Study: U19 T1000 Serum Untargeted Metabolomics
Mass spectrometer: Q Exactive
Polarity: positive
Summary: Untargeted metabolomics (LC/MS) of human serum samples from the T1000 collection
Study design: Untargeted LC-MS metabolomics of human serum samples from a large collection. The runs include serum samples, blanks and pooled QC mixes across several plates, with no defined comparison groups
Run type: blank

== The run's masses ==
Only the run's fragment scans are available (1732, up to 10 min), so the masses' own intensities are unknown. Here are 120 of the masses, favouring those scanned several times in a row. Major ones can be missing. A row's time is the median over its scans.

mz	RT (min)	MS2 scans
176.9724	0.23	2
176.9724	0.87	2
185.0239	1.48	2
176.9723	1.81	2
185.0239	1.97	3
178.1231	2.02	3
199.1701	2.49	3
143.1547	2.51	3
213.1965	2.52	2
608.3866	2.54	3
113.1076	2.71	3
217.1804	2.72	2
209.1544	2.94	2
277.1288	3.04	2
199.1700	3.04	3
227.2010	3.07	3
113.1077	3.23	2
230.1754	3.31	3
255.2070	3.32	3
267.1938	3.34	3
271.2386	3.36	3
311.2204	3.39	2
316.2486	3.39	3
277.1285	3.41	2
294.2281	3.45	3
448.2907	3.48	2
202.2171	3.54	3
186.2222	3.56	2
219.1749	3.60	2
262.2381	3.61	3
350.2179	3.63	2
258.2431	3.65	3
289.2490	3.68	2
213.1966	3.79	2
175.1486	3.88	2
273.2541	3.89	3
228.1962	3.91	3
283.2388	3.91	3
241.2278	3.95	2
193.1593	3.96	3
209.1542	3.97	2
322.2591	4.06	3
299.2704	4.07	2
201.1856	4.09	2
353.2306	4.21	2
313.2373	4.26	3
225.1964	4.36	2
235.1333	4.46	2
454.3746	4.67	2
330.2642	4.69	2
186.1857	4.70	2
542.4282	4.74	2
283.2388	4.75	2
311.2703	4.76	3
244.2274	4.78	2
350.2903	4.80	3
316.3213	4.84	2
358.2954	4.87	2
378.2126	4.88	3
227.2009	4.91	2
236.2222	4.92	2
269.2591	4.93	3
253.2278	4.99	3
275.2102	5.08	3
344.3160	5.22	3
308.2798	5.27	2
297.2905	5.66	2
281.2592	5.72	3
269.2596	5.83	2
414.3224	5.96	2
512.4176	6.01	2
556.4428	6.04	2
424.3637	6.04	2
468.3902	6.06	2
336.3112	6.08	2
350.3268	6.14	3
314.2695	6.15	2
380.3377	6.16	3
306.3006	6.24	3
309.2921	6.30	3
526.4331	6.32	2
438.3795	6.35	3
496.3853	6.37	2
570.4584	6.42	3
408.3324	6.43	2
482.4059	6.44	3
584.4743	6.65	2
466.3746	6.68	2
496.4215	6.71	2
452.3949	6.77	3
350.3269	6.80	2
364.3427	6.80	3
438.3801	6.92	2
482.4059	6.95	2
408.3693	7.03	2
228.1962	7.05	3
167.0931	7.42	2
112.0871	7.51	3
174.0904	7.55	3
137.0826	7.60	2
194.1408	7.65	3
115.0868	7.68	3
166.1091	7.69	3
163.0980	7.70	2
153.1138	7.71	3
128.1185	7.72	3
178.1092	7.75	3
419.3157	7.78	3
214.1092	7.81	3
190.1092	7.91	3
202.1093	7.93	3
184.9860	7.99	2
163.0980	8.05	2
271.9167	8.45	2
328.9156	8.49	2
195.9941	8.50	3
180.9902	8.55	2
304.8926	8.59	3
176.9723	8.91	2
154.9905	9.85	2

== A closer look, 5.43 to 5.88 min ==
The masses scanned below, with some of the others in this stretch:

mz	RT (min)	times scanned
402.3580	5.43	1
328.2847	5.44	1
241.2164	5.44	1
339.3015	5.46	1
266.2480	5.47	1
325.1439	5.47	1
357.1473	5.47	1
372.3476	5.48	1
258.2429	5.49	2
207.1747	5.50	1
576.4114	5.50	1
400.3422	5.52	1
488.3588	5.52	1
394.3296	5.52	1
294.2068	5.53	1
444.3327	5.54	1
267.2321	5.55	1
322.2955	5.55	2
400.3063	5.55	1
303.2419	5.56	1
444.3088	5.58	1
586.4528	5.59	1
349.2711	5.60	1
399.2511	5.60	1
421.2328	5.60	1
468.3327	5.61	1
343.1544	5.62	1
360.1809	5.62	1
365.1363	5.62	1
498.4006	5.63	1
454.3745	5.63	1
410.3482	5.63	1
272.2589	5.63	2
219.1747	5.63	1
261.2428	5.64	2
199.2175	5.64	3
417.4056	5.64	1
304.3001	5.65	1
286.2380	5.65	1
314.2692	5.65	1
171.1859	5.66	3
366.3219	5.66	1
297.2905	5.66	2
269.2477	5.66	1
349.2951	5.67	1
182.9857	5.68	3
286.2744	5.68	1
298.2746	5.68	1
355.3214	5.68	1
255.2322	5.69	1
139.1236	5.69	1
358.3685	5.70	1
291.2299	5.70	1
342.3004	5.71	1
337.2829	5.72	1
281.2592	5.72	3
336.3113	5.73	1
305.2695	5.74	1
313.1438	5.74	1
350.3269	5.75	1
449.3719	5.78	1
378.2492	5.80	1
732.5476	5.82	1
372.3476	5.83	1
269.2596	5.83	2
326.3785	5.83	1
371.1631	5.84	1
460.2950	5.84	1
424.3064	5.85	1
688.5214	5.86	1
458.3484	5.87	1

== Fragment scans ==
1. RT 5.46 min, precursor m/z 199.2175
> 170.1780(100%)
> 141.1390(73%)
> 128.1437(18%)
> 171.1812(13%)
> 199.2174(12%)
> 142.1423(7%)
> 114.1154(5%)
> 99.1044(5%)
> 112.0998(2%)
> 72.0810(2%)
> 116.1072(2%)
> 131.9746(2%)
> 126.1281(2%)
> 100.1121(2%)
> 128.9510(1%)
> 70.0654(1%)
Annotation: Tentative composition C12H27N2+.
Fragment ions: 199.2174 C12H27N2+ precursor | 141.1390 C8H17N2+ (loss of C4H10) | 128.1437 C8H18N+ (loss of C4H9N)

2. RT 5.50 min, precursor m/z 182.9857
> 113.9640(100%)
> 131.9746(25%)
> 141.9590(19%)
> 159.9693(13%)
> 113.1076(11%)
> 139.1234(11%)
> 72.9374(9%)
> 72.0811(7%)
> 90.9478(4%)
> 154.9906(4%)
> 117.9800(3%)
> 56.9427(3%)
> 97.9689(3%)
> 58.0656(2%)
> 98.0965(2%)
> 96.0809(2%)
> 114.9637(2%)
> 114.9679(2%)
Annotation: Likely inorganic or metal-containing ion.

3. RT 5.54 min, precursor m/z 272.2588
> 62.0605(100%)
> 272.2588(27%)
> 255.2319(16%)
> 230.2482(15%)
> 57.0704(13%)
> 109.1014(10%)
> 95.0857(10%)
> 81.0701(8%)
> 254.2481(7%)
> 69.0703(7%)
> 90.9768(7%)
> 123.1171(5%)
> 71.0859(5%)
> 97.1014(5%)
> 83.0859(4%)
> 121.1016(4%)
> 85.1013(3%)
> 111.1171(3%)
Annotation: Lipid: NAE 14:0 (C16H33NO2, [M+H]+).
Fragment ions: 272.2588 C16H34NO2+ precursor | 255.2319 C16H31O2+ (loss of NH3) | 254.2481 C16H32NO+ (loss of H2O) | 230.2482 C14H32NO+ (loss of C2H2O) | 109.1014 C8H13+ | 97.1014 C7H13+ | 95.0857 C7H11+ | 83.0859 C6H11+ | 81.0701 C6H9+ | 71.0859 C5H11+ | 69.0703 C5H9+ | 62.0605 C2H8NO+ | 57.0704 C4H9+

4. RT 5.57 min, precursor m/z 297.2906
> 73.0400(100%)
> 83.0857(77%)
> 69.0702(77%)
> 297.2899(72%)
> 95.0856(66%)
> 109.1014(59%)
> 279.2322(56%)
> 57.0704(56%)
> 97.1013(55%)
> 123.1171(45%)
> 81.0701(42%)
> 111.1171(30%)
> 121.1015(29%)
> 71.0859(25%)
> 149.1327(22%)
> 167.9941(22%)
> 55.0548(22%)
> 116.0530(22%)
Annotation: Tentatively [(Z)-heptadec-8-enyl]urea, CCCCCCCCC=CCCCCCCCNC(N)=O or a related isomer (C18H36N2O, [M+H]+).
Fragment ions: 297.2899 C18H37N2O+ precursor | 149.1327 C11H17+ | 111.1171 C8H15+ | 109.1014 C8H13+ | 97.1013 C7H13+ | 95.0856 C7H11+ | 83.0857 C6H11+ | 81.0701 C6H9+ | 73.0400 C2H5N2O+ | 71.0859 C5H11+ | 69.0702 C5H9+ | 57.0704 C4H9+ | 55.0548 C4H7+

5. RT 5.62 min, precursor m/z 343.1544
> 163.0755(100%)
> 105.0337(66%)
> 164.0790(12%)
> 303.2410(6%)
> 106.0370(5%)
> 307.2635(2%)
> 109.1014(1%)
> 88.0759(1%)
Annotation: Tentatively Di(propylene glycol) dibenzoate, CC(COCC(C)OC(=O)c1ccccc1)OC(=O)c1ccccc1 (C20H22O5, [M+H]+). Class: Benzene and substituted derivatives.
Possible structures for C20H22O5 [M+H]+ (probability): Di(propylene glycol) dibenzoate, CC(COCC(C)OC(=O)c1ccccc1)OC(=O)c1ccccc1 (0.61) | 2-(2-benzoyloxypropoxy)propyl benzoate, CC(COC(=O)c1ccccc1)OCC(C)OC(=O)c1ccccc1 (0.11) | 3-(3-benzoyloxypropoxy)propyl benzoate, O=C(OCCCOCCCOC(=O)c1ccccc1)c1ccccc1 (0.10) | 2-(1-benzoyloxypropan-2-yloxy)propyl benzoate, CC(COC(=O)c1ccccc1)OC(C)COC(=O)c1ccccc1 (0.09) | other (0.09)
Fragment ions: 163.0755 C10H11O2+ | 105.0337 C7H5O+

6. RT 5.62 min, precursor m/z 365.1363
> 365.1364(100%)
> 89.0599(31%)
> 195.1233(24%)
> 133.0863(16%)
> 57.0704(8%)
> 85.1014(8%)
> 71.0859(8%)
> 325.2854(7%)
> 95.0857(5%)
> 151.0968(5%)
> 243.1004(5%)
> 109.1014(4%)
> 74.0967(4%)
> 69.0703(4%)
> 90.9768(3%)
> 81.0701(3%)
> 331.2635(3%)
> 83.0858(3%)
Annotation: Comes out with scan 5, and together they fit one molecule, C20H22O5, as [M+H]+ there and [M+Na]+ here. So this ion is probably C20H22NaO5+.
Fragment ions: 365.1364 C20H22NaO5+ precursor | 243.1004 C13H16NaO3+ | 151.0968 C6H15O4+ | 109.1014 C8H13+ | 95.0857 C7H11+ | 85.1014 C6H13+ | 83.0858 C6H11+ | 81.0701 C6H9+ | 71.0859 C5H11+ | 69.0703 C5H9+ | 57.0704 C4H9+

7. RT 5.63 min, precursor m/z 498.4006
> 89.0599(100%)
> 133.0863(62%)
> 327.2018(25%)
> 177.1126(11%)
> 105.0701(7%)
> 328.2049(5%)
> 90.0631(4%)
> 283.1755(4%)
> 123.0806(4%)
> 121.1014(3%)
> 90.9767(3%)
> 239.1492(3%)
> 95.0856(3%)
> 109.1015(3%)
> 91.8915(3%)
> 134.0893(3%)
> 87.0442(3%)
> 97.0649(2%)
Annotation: C25H56NO8+; most likely C25H52O8 as [M+NH4]+. No structure assigned. Class: Organooxygen compounds.
Possible structures for C25H52O8 [M+NH4]+ (probability): CCCCCCCCCCCOCCOCCOCCOCCOCCOCCOCCO (0.10) | CCCCCCCCCC(C)OCCOCCOCCOCCOCCOCCOCCO (in silico) (0.03) | other (0.87)
Fragment ions: 327.2018 C14H31O8+ | 177.1126 C8H17O4+ | 133.0863 C6H13O3+ | 105.0701 C8H9+ | 89.0599 C4H9O2+

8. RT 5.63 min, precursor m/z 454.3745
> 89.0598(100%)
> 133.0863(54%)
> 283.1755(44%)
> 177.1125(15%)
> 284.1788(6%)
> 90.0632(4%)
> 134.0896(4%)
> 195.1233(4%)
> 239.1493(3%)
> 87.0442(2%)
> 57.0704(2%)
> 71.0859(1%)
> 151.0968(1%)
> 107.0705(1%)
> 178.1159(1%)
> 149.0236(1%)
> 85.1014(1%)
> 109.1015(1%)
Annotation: C23H52NO7+; most likely C23H48O7 as [M+NH4]+. No structure assigned. Class: Organooxygen compounds.
Possible structures for C23H48O7 [M+NH4]+ (probability): CCCCCCCCCCCOCCOCCOCCOCCOCCOCCO (0.13) | CCCCCCCCCC(C)OCCOCCOCCOCCOCCOCCO (in silico) (0.11) | CCCCCCC(CCCC)OCCOCCOCCOCCOCCOCCO (0.03) | CCCCCCCCC(CC)OCCOCCOCCOCCOCCOCCO (in silico) (0.03) | other (0.70)
Fragment ions: 283.1755 C12H27O7+ | 177.1125 C8H17O4+ | 133.0863 C6H13O3+ | 89.0598 C4H9O2+

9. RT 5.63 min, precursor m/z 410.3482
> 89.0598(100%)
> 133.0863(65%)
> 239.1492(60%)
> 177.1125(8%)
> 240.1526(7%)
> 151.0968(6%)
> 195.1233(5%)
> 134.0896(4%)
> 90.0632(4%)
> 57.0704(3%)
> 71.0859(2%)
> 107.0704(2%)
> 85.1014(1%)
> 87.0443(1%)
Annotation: C21H48NO6+; most likely C21H44O6 as [M+NH4]+. No structure assigned. Class: Organooxygen compounds.
Possible structures for C21H44O6 [M+NH4]+ (probability): 2-[2-[2-[2-(2-undecoxyethoxy)ethoxy]ethoxy]ethoxy]ethanol, CCCCCCCCCCCOCCOCCOCCOCCOCCO (0.43) | CCCCCCCCCC(C)OCCOCCOCCOCCOCCO (0.19) | CCCCCCCCC(CC)OCCOCCOCCOCCOCCO (0.06) | other (0.32)
Fragment ions: 239.1492 C10H23O6+ | 195.1233 C8H19O5+ | 151.0968 C6H15O4+

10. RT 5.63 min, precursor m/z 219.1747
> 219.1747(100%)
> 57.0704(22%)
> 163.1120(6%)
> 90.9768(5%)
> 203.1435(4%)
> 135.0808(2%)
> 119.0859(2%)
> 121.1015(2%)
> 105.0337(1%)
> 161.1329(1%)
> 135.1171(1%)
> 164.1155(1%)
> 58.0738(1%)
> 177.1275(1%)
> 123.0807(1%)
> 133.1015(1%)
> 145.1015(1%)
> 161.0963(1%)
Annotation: The ion is C15H23O+.
Fragment ions: 219.1747 C15H23O+ precursor | 203.1435 C14H19O+ (loss of CH4) | 177.1275 C12H17O+ (loss of C3H6) | 163.1120 C11H15O+ (loss of C4H8) | 161.1329 C12H17+ (loss of C3H6O) | 135.1171 C10H15+ (loss of C5H8O) | 135.0808 C9H11O+ (loss of C6H12) | 123.0807 C8H11O+ (loss of C7H12) | 119.0859 C9H11+ | 105.0337 C7H5O+ | 57.0704 C4H9+

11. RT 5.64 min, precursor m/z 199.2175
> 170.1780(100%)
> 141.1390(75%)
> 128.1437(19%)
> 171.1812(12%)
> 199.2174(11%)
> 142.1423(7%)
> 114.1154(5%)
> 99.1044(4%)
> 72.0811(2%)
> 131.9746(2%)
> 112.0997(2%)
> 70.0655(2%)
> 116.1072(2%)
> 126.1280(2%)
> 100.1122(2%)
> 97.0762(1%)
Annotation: Tentative composition C12H27N2+.
Fragment ions: 199.2174 C12H27N2+ precursor | 141.1390 C8H17N2+ (loss of C4H10) | 128.1437 C8H18N+ (loss of C4H9N)

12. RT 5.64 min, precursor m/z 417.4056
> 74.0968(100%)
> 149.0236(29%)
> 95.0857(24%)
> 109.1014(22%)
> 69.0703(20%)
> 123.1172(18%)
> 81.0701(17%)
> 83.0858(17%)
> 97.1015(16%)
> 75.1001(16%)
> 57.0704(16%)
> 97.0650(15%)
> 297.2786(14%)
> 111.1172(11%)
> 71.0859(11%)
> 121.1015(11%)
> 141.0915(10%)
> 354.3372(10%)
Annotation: Small ions: 141.0915 C8H13O2+, 111.1172 C8H15+, 109.1014 C8H13+, 97.1015 C7H13+, 97.0650 C6H9O+, 95.0857 C7H11+, 83.0858 C6H11+, 81.0701 C6H9+, 74.0968 C4H12N+, 71.0859 C5H11+, 69.0703 C5H9+, 57.0704 C4H9+. Candidate ion formulas, none certain: C24H53N2O3+ 0.34. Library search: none.

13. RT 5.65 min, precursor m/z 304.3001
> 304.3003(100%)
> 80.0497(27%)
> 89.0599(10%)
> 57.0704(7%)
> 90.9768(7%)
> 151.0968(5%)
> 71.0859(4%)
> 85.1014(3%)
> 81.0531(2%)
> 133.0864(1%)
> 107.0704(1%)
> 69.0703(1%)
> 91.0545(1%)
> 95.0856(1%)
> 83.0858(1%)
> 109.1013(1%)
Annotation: Likely Cetylpyridinium, CCCCCCCCCCCCCCCC[n+]1ccccc1 or a close isomer (C21H38N, [M]+). Class: Pyridines and derivatives.
Fragment ions: 304.3003 C21H38N+ precursor | 85.1014 C6H13+ | 80.0497 C5H6N+ | 71.0859 C5H11+ | 57.0704 C4H9+

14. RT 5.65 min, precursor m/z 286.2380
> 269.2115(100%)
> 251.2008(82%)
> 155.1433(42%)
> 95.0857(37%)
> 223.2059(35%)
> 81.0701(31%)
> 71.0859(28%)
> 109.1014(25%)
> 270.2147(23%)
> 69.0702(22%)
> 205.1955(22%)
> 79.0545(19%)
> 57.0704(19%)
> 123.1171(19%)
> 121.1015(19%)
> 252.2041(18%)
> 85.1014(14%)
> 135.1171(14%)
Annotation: The ion is C16H32NO3+.
Fragment ions: 269.2115 C16H29O3+ (loss of NH3) | 251.2008 C16H27O2+ (loss of H2O + NH3) | 223.2059 C15H27O+ (loss of CH5NO2) | 205.1955 C15H25+ | 155.1433 C10H19O+ | 135.1171 C10H15+ | 109.1014 C8H13+ | 95.0857 C7H11+ | 85.1014 C6H13+ | 81.0701 C6H9+ | 79.0545 C6H7+ | 71.0859 C5H11+ | 69.0702 C5H9+ | 57.0704 C4H9+

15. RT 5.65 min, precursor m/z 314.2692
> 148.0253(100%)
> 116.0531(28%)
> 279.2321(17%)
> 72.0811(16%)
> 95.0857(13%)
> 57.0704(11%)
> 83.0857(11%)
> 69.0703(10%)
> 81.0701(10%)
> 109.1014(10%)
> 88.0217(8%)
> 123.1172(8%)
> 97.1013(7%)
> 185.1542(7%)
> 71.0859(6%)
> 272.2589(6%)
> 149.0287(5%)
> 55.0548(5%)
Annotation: C18H36NO3+; most likely C18H32O3 as [M+NH4]+. No structure assigned. Some main peaks are unassigned, so the spectrum may be mixed.

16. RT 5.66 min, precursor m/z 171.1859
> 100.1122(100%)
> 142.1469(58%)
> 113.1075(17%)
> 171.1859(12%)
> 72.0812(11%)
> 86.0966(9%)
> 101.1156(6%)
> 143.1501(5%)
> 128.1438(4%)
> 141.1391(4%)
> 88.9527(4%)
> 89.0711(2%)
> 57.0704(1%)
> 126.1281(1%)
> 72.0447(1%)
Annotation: C10H23N2+; most likely C10H22N2 as [M+H]+. No structure assigned.
Possible structures for C10H22N2 [M+H]+ (probability): N,N,N',N'-tetraethylethene-1,2-diamine, CCN(C=CN(CC)CC)CC (0.17) | other (0.83)
Fragment ions: 171.1859 C10H23N2+ precursor | 141.1391 C8H17N2+ (loss of C2H6) | 128.1438 C8H18N+ (loss of C2H5N) | 113.1075 C6H13N2+ (loss of C4H10) | 100.1122 C6H14N+ (loss of C4H9N) | 86.0966 C5H12N+ (loss of C5H11N) | 72.0812 C4H10N+ (loss of C6H13N)

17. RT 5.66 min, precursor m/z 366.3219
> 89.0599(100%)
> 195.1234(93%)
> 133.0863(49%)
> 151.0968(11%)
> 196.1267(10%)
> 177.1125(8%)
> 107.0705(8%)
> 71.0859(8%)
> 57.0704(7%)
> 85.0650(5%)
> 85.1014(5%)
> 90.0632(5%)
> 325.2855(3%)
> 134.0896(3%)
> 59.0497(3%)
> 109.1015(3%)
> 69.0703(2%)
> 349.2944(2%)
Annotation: C19H44NO5+; most likely C19H40O5 as [M+NH4]+. No structure assigned. Class: Organooxygen compounds.
Possible structures for C19H40O5 [M+NH4]+ (probability): 2-[2-[2-(2-undecoxyethoxy)ethoxy]ethoxy]ethanol, CCCCCCCCCCCOCCOCCOCCOCCO (0.49) | other (0.51)
Fragment ions: 195.1234 C8H19O5+ | 151.0968 C6H15O4+ | 107.0705 C4H11O3+ | 85.1014 C6H13+ | 85.0650 C5H9O+ | 71.0859 C5H11+ | 57.0704 C4H9+

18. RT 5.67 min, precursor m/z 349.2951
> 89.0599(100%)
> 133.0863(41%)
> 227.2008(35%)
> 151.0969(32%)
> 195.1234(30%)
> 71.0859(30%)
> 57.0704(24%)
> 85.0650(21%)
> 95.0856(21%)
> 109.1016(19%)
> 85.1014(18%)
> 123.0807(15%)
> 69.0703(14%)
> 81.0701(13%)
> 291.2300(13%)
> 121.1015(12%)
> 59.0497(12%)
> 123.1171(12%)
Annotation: Comes out with scan 17, and together they fit one molecule, C19H40O5, as [M+NH4]+ there and [M+H]+ here. The ion is then C19H41O5+.
Possible structures for C19H40O5 [M+H]+ (probability): 2-[2-[2-(2-undecoxyethoxy)ethoxy]ethoxy]ethanol, CCCCCCCCCCCOCCOCCOCCOCCO (0.54) | 2-[2-[2-[2-(3-methyldecoxy)ethoxy]ethoxy]ethoxy]ethanol, CCCCCCCC(C)CCOCCOCCOCCOCCO (0.05) | other (0.41)
Fragment ions: 195.1234 C8H19O5+ | 151.0969 C6H15O4+ | 123.0807 C8H11O+ | 109.1016 C8H13+ | 95.0856 C7H11+ | 85.1014 C6H13+ | 85.0650 C5H9O+ | 81.0701 C6H9+ | 71.0859 C5H11+ | 69.0703 C5H9+ | 59.0497 C3H7O+ | 57.0704 C4H9+

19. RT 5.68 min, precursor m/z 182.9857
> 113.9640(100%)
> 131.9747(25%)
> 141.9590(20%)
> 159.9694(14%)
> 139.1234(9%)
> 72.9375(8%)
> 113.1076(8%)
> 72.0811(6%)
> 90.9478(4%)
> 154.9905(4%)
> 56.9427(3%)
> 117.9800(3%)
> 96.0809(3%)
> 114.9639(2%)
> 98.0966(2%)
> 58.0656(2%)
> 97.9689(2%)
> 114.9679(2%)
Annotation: Likely inorganic or metal-containing ion.

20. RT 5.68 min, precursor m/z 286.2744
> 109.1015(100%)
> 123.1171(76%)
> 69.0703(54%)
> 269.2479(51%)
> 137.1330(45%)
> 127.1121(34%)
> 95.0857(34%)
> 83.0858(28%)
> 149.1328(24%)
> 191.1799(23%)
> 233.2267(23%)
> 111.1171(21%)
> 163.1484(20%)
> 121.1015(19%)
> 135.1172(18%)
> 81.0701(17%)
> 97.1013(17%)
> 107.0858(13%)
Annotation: C17H36NO2+; most likely C17H32O2 as [M+NH4]+. No structure assigned.
Fragment ions: 269.2479 C17H33O2+ (loss of NH3) | 233.2267 C17H29+ (loss of 2 H2O + NH3) | 191.1799 C14H23+ | 149.1328 C11H17+ | 137.1330 C10H17+ | 135.1172 C10H15+ | 127.1121 C8H15O+ | 111.1171 C8H15+ | 109.1015 C8H13+ | 107.0858 C8H11+ | 97.1013 C7H13+ | 95.0857 C7H11+ | 83.0858 C6H11+ | 81.0701 C6H9+ | 69.0703 C5H9+

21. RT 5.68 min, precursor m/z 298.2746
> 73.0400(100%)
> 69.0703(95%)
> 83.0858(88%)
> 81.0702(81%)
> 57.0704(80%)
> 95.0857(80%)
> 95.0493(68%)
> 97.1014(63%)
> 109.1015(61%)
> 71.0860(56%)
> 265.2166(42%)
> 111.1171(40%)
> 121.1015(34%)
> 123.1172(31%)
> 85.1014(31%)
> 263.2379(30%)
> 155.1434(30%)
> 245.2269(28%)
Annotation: The ion is C18H36NO2+.
Fragment ions: 263.2379 C18H31O+ (loss of H2O + NH3) | 245.2269 C18H29+ (loss of 2 H2O + NH3) | 155.1434 C10H19O+ | 111.1171 C8H15+ | 109.1015 C8H13+ | 97.1014 C7H13+ | 95.0857 C7H11+ | 95.0493 C6H7O+ | 85.1014 C6H13+ | 83.0858 C6H11+ | 81.0702 C6H9+ | 71.0860 C5H11+ | 69.0703 C5H9+ | 57.0704 C4H9+

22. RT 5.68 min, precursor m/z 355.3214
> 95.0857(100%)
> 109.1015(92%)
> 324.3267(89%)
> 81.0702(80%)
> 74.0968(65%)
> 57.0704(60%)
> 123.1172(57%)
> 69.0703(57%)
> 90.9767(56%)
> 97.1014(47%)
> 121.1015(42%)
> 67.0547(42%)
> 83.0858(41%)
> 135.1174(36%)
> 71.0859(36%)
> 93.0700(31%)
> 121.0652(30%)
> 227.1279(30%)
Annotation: C22H43O3+; most likely C22H42O3 as [M+H]+. No structure assigned.
Fragment ions: 135.1174 C10H15+ | 121.0652 C8H9O+ | 109.1015 C8H13+ | 97.1014 C7H13+ | 95.0857 C7H11+ | 93.0700 C7H9+ | 83.0858 C6H11+ | 81.0702 C6H9+ | 71.0859 C5H11+ | 69.0703 C5H9+ | 67.0547 C5H7+ | 57.0704 C4H9+

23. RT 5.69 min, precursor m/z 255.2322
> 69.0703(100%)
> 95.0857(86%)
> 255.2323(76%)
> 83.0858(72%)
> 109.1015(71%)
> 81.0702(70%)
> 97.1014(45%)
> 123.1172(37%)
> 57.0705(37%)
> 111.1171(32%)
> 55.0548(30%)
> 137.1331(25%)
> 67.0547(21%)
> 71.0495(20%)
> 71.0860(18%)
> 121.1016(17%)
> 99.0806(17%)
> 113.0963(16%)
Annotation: Elutes with scan 3, and together they fit one molecule, C16H33NO2, as [M+H]+ there and [M+H-NH3]+ here. So this ion is probably C16H31O2+.
Fragment ions: 255.2323 C16H31O2+ precursor | 137.1331 C10H17+ | 113.0963 C7H13O+ | 111.1171 C8H15+ | 109.1015 C8H13+ | 99.0806 C6H11O+ | 97.1014 C7H13+ | 95.0857 C7H11+ | 83.0858 C6H11+ | 81.0702 C6H9+ | 71.0860 C5H11+ | 71.0495 C4H7O+ | 69.0703 C5H9+ | 67.0547 C5H7+ | 57.0705 C4H9+ | 55.0548 C4H7+

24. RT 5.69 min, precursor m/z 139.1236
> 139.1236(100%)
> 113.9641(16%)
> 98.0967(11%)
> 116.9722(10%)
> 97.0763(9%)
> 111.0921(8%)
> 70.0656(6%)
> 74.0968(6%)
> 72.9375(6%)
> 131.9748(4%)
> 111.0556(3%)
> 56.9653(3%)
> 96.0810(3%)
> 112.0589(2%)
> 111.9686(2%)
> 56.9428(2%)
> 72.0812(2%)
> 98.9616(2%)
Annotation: Tentative composition C8H15N2+. The call may need more than this one scan.

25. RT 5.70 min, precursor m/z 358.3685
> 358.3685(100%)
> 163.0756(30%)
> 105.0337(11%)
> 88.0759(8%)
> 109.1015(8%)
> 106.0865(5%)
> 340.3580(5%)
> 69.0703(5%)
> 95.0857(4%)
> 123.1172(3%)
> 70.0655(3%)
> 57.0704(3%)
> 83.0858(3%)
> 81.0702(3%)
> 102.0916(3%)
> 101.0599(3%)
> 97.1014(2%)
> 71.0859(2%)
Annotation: Tentative composition C22H48NO2+. This scan alone may not settle the call.
Possible structures for C22H44O2 [M+NH4]+ (probability): behenic-acid, CCCCCCCCCCCCCCCCCCCCCC(=O)O (0.24) | Butyl stearate, CCCCCCCCCCCCCCCCCC(=O)OCCCC (0.04) | other (0.72)
Fragment ions: 358.3685 C22H48NO2+ precursor | 340.3580 C22H46NO+ (loss of H2O) | 109.1015 C8H13+ | 106.0865 C4H12NO2+ | 102.0916 C5H12NO+ | 101.0599 C5H9O2+ | 97.1014 C7H13+ | 95.0857 C7H11+ | 88.0759 C4H10NO+ | 83.0858 C6H11+ | 81.0702 C6H9+ | 71.0859 C5H11+ | 70.0655 C4H8N+ | 69.0703 C5H9+ | 57.0704 C4H9+

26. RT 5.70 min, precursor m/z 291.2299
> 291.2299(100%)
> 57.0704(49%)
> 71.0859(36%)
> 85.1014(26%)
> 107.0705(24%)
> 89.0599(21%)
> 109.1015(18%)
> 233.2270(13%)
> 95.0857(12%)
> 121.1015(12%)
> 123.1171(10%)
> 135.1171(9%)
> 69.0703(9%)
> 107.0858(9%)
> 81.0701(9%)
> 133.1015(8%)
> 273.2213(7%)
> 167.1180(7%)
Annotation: Appears at about the same time as scan 20, and together they fit one molecule, C17H32O2, as [M+NH4]+ there and [M+Na]+ here. The ion is then C17H32NaO2+.
Fragment ions: 291.2299 C17H32NaO2+ precursor | 233.2270 C17H29+ | 135.1171 C10H15+ | 133.1015 C10H13+ | 109.1015 C8H13+ | 107.0858 C8H11+ | 95.0857 C7H11+ | 85.1014 C6H13+ | 81.0701 C6H9+ | 71.0859 C5H11+ | 69.0703 C5H9+ | 57.0704 C4H9+

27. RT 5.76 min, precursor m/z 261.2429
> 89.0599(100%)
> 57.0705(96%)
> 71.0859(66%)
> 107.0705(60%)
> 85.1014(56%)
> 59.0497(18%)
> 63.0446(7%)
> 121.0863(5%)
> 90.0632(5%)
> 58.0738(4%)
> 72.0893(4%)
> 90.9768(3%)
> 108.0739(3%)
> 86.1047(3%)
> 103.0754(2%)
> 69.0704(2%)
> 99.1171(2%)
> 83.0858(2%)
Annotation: Likely 2-(2-undecoxyethoxy)ethanol, CCCCCCCCCCCOCCOCCO or a close isomer (C15H32O3, [M+H]+). Class: Organooxygen compounds.
Fragment ions: 107.0705 C4H11O3+ | 85.1014 C6H13+ | 71.0859 C5H11+ | 63.0446 C2H7O2+ | 59.0497 C3H7O+ | 57.0705 C4H9+

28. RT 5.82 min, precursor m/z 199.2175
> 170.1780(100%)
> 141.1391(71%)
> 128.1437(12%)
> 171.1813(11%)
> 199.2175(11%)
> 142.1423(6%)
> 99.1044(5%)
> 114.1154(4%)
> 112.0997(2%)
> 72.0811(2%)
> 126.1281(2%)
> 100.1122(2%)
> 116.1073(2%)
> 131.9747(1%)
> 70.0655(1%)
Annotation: Candidate ion formulas, none certain: C12H27N2+ 0.70. Top candidate: [M+H]+ of C12H26N2. Under C12H27N2+: assigned product ions: 141.1391 C8H17N2+, 128.1437 C8H18N+. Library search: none.

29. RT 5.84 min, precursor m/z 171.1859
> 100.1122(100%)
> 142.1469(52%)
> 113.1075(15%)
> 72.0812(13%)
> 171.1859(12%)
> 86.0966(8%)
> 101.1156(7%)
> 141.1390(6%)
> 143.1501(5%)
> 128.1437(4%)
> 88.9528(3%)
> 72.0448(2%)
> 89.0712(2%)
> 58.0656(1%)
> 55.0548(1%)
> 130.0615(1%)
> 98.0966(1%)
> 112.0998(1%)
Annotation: C10H23N2+; most likely C10H22N2 as [M+H]+. No structure assigned.
Possible structures for C10H22N2 [M+H]+ (probability): N,N,N',N'-tetraethylethene-1,2-diamine, CCN(C=CN(CC)CC)CC (0.17) | other (0.83)
Fragment ions: 171.1859 C10H23N2+ precursor | 141.1390 C8H17N2+ (loss of C2H6) | 128.1437 C8H18N+ (loss of C2H5N) | 113.1075 C6H13N2+ (loss of C4H10) | 100.1122 C6H14N+ (loss of C4H9N) | 86.0966 C5H12N+ (loss of C5H11N) | 72.0812 C4H10N+ (loss of C6H13N)

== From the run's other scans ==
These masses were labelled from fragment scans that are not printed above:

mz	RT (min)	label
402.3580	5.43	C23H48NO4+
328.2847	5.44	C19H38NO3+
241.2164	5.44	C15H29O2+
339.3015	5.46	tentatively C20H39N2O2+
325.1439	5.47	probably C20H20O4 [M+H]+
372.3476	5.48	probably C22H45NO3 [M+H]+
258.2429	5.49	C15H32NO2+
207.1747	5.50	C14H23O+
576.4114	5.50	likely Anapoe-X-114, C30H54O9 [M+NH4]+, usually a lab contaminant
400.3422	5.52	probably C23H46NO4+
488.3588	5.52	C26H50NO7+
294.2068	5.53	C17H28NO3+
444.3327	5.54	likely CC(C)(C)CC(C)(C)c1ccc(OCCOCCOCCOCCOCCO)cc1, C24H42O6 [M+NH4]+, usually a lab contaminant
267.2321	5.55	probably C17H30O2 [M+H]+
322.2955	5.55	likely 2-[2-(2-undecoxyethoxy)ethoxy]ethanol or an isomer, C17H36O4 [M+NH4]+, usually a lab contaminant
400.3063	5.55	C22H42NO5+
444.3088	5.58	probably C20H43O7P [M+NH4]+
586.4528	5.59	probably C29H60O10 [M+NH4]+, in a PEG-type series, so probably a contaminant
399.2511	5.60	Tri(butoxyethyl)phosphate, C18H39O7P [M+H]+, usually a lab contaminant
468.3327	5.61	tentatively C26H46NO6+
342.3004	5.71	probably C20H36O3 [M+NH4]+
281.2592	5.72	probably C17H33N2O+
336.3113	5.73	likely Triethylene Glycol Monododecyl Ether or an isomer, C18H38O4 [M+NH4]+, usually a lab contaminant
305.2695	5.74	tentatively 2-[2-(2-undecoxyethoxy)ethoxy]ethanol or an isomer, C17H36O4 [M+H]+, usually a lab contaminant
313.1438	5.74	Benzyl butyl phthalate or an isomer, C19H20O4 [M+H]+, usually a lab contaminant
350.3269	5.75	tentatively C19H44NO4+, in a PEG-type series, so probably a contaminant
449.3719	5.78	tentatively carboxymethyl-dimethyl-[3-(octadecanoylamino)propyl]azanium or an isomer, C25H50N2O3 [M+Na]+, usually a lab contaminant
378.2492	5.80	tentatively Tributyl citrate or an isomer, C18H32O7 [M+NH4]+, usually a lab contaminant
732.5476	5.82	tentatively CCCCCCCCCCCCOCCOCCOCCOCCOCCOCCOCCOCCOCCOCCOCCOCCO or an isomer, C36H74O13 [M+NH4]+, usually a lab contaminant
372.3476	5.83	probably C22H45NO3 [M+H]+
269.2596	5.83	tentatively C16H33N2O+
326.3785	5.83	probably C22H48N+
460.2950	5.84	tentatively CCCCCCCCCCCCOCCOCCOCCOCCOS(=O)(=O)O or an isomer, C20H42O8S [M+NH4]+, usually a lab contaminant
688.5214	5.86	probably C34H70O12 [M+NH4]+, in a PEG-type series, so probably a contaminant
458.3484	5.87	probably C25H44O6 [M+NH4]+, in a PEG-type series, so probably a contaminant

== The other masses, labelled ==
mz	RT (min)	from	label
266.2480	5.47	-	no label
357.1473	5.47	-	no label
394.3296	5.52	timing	probably [M+Na]+ of the molecule that gives 372.3476 (C22H45NO3)
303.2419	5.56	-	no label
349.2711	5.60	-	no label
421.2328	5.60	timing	probably [M+Na]+ of the molecule that gives 399.2511 (Tri(butoxyethyl)phosphate), usually a lab contaminant
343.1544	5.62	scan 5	tentatively Di(propylene glycol) dibenzoate, C20H22O5 [M+H]+, usually a lab contaminant
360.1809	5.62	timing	probably [M+NH4]+ of the molecule that gives 343.1544 (tentatively Di(propylene glycol) dibenzoate), usually a lab contaminant
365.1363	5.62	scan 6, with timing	probably [M+Na]+ of the molecule that gives 343.1544 (tentatively Di(propylene glycol) dibenzoate), usually a lab contaminant
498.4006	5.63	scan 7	probably C25H52O8 [M+NH4]+, in a PEG-type series, so probably a contaminant
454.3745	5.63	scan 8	probably C23H48O7 [M+NH4]+, in a PEG-type series, so probably a contaminant
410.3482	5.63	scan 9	probably C21H44O6 [M+NH4]+, in a PEG-type series, so probably a contaminant
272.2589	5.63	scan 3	NAE 14:0, C16H33NO2 [M+H]+
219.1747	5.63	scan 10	C15H23O+
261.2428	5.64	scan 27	likely 2-(2-undecoxyethoxy)ethanol or an isomer, C15H32O3 [M+H]+, usually a lab contaminant
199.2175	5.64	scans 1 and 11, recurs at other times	tentatively C12H27N2+ (perhaps background, or a peak's tail)
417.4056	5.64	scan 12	no label
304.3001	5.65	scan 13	likely Cetylpyridinium or an isomer, C21H38N [M]+, usually a lab contaminant
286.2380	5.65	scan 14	C16H32NO3+
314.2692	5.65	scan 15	probably C18H32O3 [M+NH4]+ (the spectrum may be mixed)
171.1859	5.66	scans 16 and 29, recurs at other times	probably C10H22N2 [M+H]+ (perhaps background, or a peak's tail)
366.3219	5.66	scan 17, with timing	probably [M+NH4]+ of the molecule that gives 349.2951 (C19H40O5)
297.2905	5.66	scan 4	tentatively [(Z)-heptadec-8-enyl]urea or an isomer, C18H36N2O [M+H]+
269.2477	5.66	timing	probably [M+H]+ of the molecule that gives 286.2744 (C17H32O2)
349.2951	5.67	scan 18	probably C19H40O5 [M+H]+
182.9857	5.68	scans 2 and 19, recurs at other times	probably an inorganic or metal-containing ion (perhaps background, or a peak's tail)
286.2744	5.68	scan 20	probably C17H32O2 [M+NH4]+
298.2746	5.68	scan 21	C18H36NO2+
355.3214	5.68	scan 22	probably C22H42O3 [M+H]+
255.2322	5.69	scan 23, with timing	probably [M+H-NH3]+ of the molecule that gives 272.2589 (NAE 14:0)
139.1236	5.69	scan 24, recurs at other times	tentatively C8H15N2+ (perhaps background, or a peak's tail)
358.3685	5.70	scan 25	tentatively C22H48NO2+
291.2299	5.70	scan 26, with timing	probably [M+Na]+ of the molecule that gives 286.2744 (C17H32O2)
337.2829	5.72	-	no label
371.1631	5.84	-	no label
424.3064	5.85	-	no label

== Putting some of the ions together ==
- At 5.48 min, 2 masses probably come from one molecule, C22H45NO3: 372.3476 [M+H]+ and 394.3296 [M+Na]+.
- At 5.60 min, 2 masses probably come from one molecule, Tri(butoxyethyl)phosphate (C18H39O7P), usually a lab contaminant: 399.2511 [M+H]+ and 421.2328 [M+Na]+.
- At 5.62 min, 3 masses probably come from one molecule, tentatively Di(propylene glycol) dibenzoate (C20H22O5), usually a lab contaminant: 343.1544 [M+H]+, 365.1363 [M+Na]+ and 360.1809 [M+NH4]+.
- At 5.63 min, 2 masses probably come from one molecule, NAE 14:0 (C16H33NO2): 272.2589 [M+H]+ and 255.2322 [M+H-NH3]+.
- At 5.67 min, 2 masses probably come from one molecule, C19H40O5: 349.2951 [M+H]+ and 366.3219 [M+NH4]+.
- At 5.68 min, 3 masses probably come from one molecule, C17H32O2: 286.2744 [M+NH4]+, 269.2477 [M+H]+ and 291.2299 [M+Na]+.